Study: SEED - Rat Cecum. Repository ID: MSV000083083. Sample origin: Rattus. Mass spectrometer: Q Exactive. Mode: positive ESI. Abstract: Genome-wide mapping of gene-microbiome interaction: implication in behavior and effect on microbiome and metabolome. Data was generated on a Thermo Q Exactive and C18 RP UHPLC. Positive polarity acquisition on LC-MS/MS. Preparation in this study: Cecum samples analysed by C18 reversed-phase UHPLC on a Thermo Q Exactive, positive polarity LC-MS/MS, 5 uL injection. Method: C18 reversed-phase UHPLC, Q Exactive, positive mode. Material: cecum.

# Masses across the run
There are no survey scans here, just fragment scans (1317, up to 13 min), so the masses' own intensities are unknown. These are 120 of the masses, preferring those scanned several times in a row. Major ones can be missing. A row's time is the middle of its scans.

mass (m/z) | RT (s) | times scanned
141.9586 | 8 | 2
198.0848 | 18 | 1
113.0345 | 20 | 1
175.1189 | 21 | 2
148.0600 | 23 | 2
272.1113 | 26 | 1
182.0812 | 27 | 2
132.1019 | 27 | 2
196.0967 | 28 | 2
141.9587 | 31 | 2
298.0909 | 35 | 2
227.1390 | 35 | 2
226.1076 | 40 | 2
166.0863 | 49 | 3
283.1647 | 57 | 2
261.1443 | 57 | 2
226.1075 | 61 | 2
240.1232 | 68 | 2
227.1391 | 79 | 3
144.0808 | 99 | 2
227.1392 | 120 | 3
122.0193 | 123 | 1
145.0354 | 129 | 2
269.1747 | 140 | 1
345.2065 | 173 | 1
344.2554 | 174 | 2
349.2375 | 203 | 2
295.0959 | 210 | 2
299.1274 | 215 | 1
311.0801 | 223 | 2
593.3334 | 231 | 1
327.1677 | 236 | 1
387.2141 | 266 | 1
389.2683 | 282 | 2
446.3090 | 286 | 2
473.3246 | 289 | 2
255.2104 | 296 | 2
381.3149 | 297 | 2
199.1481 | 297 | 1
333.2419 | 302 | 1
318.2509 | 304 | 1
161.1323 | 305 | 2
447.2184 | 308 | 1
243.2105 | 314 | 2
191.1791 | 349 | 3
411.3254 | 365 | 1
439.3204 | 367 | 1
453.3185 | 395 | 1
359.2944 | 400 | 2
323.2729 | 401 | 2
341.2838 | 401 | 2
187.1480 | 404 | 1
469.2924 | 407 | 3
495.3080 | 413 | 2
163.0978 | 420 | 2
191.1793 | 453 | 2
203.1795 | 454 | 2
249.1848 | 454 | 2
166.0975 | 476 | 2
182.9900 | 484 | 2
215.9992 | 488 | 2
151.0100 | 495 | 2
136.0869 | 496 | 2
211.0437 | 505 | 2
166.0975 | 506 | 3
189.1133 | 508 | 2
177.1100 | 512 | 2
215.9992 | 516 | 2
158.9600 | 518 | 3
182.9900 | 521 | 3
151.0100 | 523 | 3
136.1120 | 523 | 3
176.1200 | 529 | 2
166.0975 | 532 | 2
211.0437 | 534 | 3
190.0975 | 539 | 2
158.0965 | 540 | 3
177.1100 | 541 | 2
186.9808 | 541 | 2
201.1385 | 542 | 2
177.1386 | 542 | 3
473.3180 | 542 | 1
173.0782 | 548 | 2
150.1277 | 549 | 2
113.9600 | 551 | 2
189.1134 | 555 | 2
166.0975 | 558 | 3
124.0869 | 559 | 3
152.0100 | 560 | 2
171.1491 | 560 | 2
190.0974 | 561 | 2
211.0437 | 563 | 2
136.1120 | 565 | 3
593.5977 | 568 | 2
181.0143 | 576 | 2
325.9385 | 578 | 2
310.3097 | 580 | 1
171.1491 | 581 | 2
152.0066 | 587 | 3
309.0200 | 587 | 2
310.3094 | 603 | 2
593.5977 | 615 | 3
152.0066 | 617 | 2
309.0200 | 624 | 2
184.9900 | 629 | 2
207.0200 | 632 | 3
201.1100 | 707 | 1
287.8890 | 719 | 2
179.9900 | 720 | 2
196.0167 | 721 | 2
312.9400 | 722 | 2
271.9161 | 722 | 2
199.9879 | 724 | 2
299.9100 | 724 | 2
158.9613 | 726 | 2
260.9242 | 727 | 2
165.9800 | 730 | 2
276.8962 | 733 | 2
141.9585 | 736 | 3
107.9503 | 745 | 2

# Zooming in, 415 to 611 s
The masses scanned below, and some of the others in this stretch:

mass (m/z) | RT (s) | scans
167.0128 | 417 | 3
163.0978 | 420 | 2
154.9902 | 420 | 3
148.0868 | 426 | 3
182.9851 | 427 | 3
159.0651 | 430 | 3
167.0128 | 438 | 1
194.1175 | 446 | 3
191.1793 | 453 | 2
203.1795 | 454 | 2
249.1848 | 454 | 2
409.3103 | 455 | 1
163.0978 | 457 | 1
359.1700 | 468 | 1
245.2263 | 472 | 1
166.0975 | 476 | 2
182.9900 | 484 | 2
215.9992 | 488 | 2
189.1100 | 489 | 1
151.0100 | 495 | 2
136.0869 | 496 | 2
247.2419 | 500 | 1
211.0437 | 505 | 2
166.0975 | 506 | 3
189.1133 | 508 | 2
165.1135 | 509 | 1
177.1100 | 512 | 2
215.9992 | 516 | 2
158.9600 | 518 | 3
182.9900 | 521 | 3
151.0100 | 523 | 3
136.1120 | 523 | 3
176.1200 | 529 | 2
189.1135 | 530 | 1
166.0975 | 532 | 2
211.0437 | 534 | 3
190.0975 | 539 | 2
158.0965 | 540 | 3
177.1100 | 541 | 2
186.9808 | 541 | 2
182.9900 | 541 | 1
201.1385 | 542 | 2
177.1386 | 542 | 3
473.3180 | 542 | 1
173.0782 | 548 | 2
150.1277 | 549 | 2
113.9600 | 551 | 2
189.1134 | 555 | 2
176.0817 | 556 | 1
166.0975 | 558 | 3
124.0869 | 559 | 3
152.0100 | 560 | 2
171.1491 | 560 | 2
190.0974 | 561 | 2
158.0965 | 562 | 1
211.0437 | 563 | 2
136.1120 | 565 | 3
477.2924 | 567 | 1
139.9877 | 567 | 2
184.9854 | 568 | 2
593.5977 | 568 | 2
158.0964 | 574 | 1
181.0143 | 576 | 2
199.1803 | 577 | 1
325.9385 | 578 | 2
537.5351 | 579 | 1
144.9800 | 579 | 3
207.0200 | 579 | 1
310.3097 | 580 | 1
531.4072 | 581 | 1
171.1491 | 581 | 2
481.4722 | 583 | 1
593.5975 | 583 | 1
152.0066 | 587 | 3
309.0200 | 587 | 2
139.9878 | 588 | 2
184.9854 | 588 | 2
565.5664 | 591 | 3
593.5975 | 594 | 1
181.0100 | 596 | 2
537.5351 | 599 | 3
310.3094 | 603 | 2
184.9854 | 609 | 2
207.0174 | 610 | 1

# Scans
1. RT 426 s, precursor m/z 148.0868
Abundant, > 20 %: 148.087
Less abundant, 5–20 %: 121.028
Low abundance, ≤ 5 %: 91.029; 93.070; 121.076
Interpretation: Likely formula C8H9N3 ([M+H]+, ion C8H10N3+).
Possible structures for C8H9N3 [M+H]+ (probability):
3,8a-dihydroquinazolin-8-amine, NC1=CC=CC2=CNC=NC12 (0.11)
8-methylimidazo[1,2-a]pyridin-3-amine, Cc1cccn2c(N)cnc12 (0.07)
2-isocyano-5,6-dimethylpyridin-3-amine, [C-]#[N+]c1nc(C)c(C)cc1N (0.04)
other (0.78)
Peak assignments:
91.029 C5H3N2+
93.070 C7H9+
121.076 C7H9N2+
148.087 C8H10N3+ (precursor)

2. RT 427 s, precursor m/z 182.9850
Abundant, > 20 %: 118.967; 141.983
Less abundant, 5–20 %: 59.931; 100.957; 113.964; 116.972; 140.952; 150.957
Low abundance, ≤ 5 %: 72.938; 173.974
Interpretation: Reads as inorganic or metal-containing ion.

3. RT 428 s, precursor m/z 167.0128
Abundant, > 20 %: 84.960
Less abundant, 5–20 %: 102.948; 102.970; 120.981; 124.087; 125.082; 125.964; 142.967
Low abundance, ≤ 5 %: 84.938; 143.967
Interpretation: Reads as inorganic or metal-containing ion.

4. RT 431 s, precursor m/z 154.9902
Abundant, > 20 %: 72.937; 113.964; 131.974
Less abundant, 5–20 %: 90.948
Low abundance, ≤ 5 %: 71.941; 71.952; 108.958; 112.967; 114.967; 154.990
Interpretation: Reads as inorganic or metal-containing ion.

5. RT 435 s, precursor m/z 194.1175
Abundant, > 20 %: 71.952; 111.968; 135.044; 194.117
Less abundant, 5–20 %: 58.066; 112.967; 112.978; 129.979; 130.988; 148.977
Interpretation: Likely formula C11H16NO2 ([M]+, ion C11H16NO2+).

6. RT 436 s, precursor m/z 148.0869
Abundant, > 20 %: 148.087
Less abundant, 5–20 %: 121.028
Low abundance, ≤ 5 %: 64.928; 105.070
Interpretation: Ion formula C8H10N3+; adduct and structure open. A better scan would help confirm this.

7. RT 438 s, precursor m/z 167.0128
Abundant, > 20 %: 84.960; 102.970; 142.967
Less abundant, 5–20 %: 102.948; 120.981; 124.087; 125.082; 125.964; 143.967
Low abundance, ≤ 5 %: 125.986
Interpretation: Reads as inorganic or metal-containing ion.

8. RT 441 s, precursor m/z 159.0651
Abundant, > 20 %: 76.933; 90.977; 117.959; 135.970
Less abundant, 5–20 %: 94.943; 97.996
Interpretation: Reads as inorganic or metal-containing ion.

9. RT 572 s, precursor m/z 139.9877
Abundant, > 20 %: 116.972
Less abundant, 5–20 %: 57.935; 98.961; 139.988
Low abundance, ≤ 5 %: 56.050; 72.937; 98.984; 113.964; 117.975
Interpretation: Reads as inorganic or metal-containing ion.

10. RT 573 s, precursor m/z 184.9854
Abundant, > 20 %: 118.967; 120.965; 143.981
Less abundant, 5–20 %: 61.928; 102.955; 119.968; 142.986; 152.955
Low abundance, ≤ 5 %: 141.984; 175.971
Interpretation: Reads as inorganic or metal-containing ion.

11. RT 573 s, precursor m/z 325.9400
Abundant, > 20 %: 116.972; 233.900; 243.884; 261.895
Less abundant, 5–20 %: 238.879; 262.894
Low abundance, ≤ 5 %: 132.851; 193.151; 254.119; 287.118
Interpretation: Reads as inorganic or metal-containing ion.

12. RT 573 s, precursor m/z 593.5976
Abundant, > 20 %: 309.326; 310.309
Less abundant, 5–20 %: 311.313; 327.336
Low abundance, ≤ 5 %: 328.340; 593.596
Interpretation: [M+H]+ of C38H76N2O2; probably CCCCCCCCCCCCCCCCCC(=O)NCCNC(=O)CCCCCCCCCCCCCCCCC or a near isomer.
Peak assignments:
309.326 C20H41N2+
310.309 C20H40NO+
327.336 C20H43N2O+
593.596 C38H77N2O2+ (precursor)

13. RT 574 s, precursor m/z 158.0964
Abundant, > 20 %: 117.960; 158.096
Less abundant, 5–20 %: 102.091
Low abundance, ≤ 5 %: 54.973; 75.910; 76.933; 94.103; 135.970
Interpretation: Reads as inorganic or metal-containing ion. A better scan would help confirm this.

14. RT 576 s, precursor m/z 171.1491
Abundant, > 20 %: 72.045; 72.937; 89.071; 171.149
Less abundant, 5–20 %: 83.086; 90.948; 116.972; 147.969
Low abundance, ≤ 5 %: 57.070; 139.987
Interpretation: Tentatively 3-Cyclohexyl-1,1-dimethylurea, CN(C)C(=O)NC1CCCCC1 (C9H18N2O, [M+H]+).
Possible structures for C9H18N2O [M+H]+ (probability):
3-Cyclohexyl-1,1-dimethylurea, CN(C)C(=O)NC1CCCCC1 (0.58)
other (0.42)
Peak assignments:
57.070 C4H9+
72.045 C3H6NO+
83.086 C6H11+
89.071 C3H9N2O+
171.149 C9H19N2O+ (precursor)

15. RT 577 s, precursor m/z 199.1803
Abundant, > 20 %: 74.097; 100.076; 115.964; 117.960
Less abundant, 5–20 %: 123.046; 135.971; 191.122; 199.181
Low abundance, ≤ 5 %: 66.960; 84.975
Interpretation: Likely formula C11H22N2O ([M+H]+, ion C11H23N2O+). Likely class: Organic carbonic acids and derivatives.
Possible structures for C11H22N2O [M+H]+ (probability):
3-cyclohexyl-1,1-diethylurea, CCN(CC)C(=O)NC1CCCCC1 (0.49)
other (0.51)
Peak assignments:
74.097 C4H12N+
100.076 C5H10NO+
199.181 C11H23N2O+ (precursor)

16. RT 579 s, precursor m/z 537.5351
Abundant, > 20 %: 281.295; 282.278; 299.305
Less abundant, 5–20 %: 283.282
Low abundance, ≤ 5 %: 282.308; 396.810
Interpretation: Tentatively N-[2-(hexadecanoylamino)ethyl]hexadecanamide, CCCCCCCCCCCCCCCC(=O)NCCNC(=O)CCCCCCCCCCCCCCC or a related isomer (C34H68N2O2, [M+H]+).
Peak assignments:
281.295 C18H37N2+
282.278 C18H36NO+
299.305 C18H39N2O+

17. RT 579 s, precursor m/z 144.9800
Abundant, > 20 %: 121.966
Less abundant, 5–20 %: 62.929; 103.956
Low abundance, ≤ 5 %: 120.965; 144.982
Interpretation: Reads as inorganic or metal-containing ion. A better scan would help confirm this.

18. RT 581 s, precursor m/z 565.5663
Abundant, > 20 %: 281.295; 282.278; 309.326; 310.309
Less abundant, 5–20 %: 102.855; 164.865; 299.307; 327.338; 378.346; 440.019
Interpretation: [M+H]+ of C36H72N2O2; probably N-[2-(hexadecanoylamino)ethyl]octadecanamide, CCCCCCCCCCCCCCCCCC(=O)NCCNC(=O)CCCCCCCCCCCCCCC or a near isomer. Likely class: Fatty Acyls.
Peak assignments:
281.295 C18H37N2+
309.326 C20H41N2+
310.309 C20H40NO+
327.338 C20H43N2O+

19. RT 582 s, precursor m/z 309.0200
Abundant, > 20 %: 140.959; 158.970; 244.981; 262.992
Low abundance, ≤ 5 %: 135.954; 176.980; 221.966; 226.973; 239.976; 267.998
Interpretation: Reads as inorganic or metal-containing ion.

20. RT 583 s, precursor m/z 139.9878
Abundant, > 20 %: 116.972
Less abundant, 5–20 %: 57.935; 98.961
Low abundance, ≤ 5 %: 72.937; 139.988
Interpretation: Reads as inorganic or metal-containing ion.

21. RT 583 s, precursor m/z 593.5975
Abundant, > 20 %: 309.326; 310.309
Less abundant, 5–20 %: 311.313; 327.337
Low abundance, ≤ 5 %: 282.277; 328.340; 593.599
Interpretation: [M+H]+ of C38H76N2O2; probably CCCCCCCCCCCCCCCCCC(=O)NCCNC(=O)CCCCCCCCCCCCCCCCC or a near isomer. Likely class: Fatty Acyls.
Peak assignments:
309.326 C20H41N2+
310.309 C20H40NO+
327.337 C20H43N2O+
593.599 C38H77N2O2+ (precursor)

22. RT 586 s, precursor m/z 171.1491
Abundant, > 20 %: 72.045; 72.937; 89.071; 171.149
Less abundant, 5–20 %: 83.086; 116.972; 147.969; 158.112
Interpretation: Tentatively 3-Cyclohexyl-1,1-dimethylurea, CN(C)C(=O)NC1CCCCC1 (C9H18N2O, [M+H]+).
Possible structures for C9H18N2O [M+H]+ (probability):
3-Cyclohexyl-1,1-dimethylurea, CN(C)C(=O)NC1CCCCC1 (0.58)
other (0.42)
Peak assignments:
72.045 C3H6NO+
83.086 C6H11+
89.071 C3H9N2O+
171.149 C9H19N2O+ (precursor)

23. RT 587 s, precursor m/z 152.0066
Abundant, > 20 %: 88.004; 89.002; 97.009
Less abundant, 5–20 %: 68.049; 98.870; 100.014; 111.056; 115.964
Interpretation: No annotation.

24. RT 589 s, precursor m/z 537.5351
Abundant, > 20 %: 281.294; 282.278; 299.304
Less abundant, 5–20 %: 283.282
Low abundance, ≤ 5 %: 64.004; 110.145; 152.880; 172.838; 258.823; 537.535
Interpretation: Tentatively N-[2-(hexadecanoylamino)ethyl]hexadecanamide, CCCCCCCCCCCCCCCC(=O)NCCNC(=O)CCCCCCCCCCCCCCC or a related isomer (C34H68N2O2, [M+H]+).
Peak assignments:
281.294 C18H37N2+
282.278 C18H36NO+
537.535 C34H69N2O2+ (precursor)

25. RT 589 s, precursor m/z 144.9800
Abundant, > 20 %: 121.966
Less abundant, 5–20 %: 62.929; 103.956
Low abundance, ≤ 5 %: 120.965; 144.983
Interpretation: Reads as inorganic or metal-containing ion. A better scan would help confirm this.

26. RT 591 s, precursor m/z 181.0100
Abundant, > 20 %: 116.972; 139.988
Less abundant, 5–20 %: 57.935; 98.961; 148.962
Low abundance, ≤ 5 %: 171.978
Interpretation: Reads as inorganic or metal-containing ion.

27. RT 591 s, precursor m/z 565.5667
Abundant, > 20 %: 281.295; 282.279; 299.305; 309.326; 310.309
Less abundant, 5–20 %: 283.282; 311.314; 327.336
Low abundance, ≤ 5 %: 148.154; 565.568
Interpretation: [M+H]+ of C36H72N2O2; probably N-[2-(hexadecanoylamino)ethyl]octadecanamide, CCCCCCCCCCCCCCCCCC(=O)NCCNC(=O)CCCCCCCCCCCCCCC or a near isomer. Likely class: Fatty Acyls.
Peak assignments:
281.295 C18H37N2+
282.279 C18H36NO+
299.305 C18H39N2O+
309.326 C20H41N2+
310.309 C20H40NO+
327.336 C20H43N2O+
565.568 C36H73N2O2+ (precursor)

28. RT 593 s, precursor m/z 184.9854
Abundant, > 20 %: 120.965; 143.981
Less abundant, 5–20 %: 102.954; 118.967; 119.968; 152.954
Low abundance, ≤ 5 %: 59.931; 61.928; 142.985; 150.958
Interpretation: Reads as inorganic or metal-containing ion.

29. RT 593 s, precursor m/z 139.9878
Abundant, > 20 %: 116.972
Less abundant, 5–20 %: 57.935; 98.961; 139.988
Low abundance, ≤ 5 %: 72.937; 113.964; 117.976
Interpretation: Reads as inorganic or metal-containing ion.

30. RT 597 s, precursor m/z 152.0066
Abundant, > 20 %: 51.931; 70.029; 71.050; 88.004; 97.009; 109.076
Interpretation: No confident match or formula.

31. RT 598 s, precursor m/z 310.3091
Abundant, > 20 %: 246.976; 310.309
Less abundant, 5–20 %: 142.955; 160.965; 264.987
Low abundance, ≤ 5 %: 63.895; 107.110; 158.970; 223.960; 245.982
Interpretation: Ion formula C20H40NO+; adduct and structure open. Possibly formed in the source.

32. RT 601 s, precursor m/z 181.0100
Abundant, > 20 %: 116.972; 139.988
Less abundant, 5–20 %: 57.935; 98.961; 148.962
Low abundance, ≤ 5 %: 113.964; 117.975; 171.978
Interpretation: Reads as inorganic or metal-containing ion.

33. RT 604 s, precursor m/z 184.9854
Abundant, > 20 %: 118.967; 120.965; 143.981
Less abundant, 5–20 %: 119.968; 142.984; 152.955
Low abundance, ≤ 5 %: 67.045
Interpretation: Reads as inorganic or metal-containing ion.

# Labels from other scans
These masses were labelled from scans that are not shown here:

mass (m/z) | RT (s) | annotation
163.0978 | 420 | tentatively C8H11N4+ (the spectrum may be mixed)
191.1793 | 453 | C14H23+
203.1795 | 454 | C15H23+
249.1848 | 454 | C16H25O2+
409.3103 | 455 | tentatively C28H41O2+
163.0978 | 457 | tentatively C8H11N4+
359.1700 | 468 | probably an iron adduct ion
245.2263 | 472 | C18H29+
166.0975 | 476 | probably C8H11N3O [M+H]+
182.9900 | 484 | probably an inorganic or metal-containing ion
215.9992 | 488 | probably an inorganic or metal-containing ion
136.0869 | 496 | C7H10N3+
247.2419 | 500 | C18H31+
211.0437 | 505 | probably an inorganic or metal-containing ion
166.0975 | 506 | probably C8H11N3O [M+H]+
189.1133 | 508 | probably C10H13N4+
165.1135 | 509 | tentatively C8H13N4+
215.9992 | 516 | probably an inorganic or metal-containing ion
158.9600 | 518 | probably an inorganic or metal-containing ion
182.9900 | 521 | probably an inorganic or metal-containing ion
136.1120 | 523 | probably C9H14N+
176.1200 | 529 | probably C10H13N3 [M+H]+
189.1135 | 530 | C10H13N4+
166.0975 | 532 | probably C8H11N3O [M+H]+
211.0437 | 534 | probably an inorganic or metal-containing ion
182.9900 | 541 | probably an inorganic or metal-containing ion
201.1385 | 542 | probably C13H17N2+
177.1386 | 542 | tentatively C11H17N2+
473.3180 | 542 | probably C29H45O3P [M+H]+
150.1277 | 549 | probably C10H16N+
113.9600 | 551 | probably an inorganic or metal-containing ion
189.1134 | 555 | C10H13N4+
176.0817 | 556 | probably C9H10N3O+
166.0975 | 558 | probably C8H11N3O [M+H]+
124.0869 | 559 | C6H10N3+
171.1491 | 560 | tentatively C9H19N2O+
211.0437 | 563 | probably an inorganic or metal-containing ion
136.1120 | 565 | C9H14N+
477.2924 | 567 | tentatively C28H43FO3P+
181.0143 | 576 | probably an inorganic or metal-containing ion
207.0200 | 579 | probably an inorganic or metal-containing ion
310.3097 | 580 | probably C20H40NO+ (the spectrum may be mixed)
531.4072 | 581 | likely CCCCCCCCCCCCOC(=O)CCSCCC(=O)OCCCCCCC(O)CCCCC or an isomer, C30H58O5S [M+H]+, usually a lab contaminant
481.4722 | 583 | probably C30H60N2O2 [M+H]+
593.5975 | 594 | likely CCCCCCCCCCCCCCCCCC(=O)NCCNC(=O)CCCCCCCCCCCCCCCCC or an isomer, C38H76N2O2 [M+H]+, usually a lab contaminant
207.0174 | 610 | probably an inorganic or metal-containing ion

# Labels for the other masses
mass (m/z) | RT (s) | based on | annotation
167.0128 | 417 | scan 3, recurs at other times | probably an inorganic or metal-containing ion (perhaps background, or a peak's tail)
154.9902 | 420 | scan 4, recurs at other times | probably an inorganic or metal-containing ion (perhaps background, or a peak's tail)
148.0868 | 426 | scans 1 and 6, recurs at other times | probably C8H9N3 [M+H]+ (perhaps background, or a peak's tail)
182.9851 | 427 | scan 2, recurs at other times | probably an inorganic or metal-containing ion (perhaps background, or a peak's tail)
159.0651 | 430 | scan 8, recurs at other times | probably an inorganic or metal-containing ion (perhaps background, or a peak's tail)
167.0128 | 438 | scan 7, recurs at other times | probably an inorganic or metal-containing ion (perhaps background, or a peak's tail)
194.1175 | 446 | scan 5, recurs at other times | probably C11H16NO2 [M]+ (perhaps background, or a peak's tail)
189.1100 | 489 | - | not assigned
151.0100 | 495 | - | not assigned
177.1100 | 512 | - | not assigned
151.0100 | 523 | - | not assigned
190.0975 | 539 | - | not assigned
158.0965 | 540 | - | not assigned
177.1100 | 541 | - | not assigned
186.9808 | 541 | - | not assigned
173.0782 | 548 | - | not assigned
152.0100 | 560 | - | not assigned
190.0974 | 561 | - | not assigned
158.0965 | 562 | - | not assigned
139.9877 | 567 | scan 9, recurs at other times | probably an inorganic or metal-containing ion (perhaps background, or a peak's tail)
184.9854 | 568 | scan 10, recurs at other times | probably an inorganic or metal-containing ion (perhaps background, or a peak's tail)
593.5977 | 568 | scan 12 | likely CCCCCCCCCCCCCCCCCC(=O)NCCNC(=O)CCCCCCCCCCCCCCCCC or an isomer, C38H76N2O2 [M+H]+, usually a lab contaminant
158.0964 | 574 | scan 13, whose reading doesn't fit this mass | not assigned
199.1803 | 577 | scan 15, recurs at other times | probably C11H22N2O [M+H]+ (perhaps background, or a peak's tail)
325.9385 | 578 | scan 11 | probably an inorganic or metal-containing ion
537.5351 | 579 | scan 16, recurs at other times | tentatively N-[2-(hexadecanoylamino)ethyl]hexadecanamide or an isomer, C34H68N2O2 [M+H]+, usually a lab contaminant (perhaps background, or a peak's tail)
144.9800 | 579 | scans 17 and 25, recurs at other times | probably an inorganic or metal-containing ion (perhaps background, or a peak's tail)
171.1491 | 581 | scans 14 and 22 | tentatively 3-Cyclohexyl-1,1-dimethylurea, C9H18N2O [M+H]+
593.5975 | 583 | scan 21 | likely CCCCCCCCCCCCCCCCCC(=O)NCCNC(=O)CCCCCCCCCCCCCCCCC or an isomer, C38H76N2O2 [M+H]+, usually a lab contaminant
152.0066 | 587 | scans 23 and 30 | not assigned
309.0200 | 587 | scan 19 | probably an inorganic or metal-containing ion
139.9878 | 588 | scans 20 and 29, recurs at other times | probably an inorganic or metal-containing ion (perhaps background, or a peak's tail)
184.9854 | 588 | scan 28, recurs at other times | probably an inorganic or metal-containing ion (perhaps background, or a peak's tail)
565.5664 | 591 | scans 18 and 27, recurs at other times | likely N-[2-(hexadecanoylamino)ethyl]octadecanamide or an isomer, C36H72N2O2 [M+H]+, usually a lab contaminant (perhaps background, or a peak's tail)
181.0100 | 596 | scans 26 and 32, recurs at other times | probably an inorganic or metal-containing ion (perhaps background, or a peak's tail)
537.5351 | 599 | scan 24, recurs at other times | tentatively N-[2-(hexadecanoylamino)ethyl]hexadecanamide or an isomer, C34H68N2O2 [M+H]+, usually a lab contaminant (perhaps background, or a peak's tail)
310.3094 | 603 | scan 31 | probably C20H40NO+
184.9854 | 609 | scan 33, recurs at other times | probably an inorganic or metal-containing ion (perhaps background, or a peak's tail)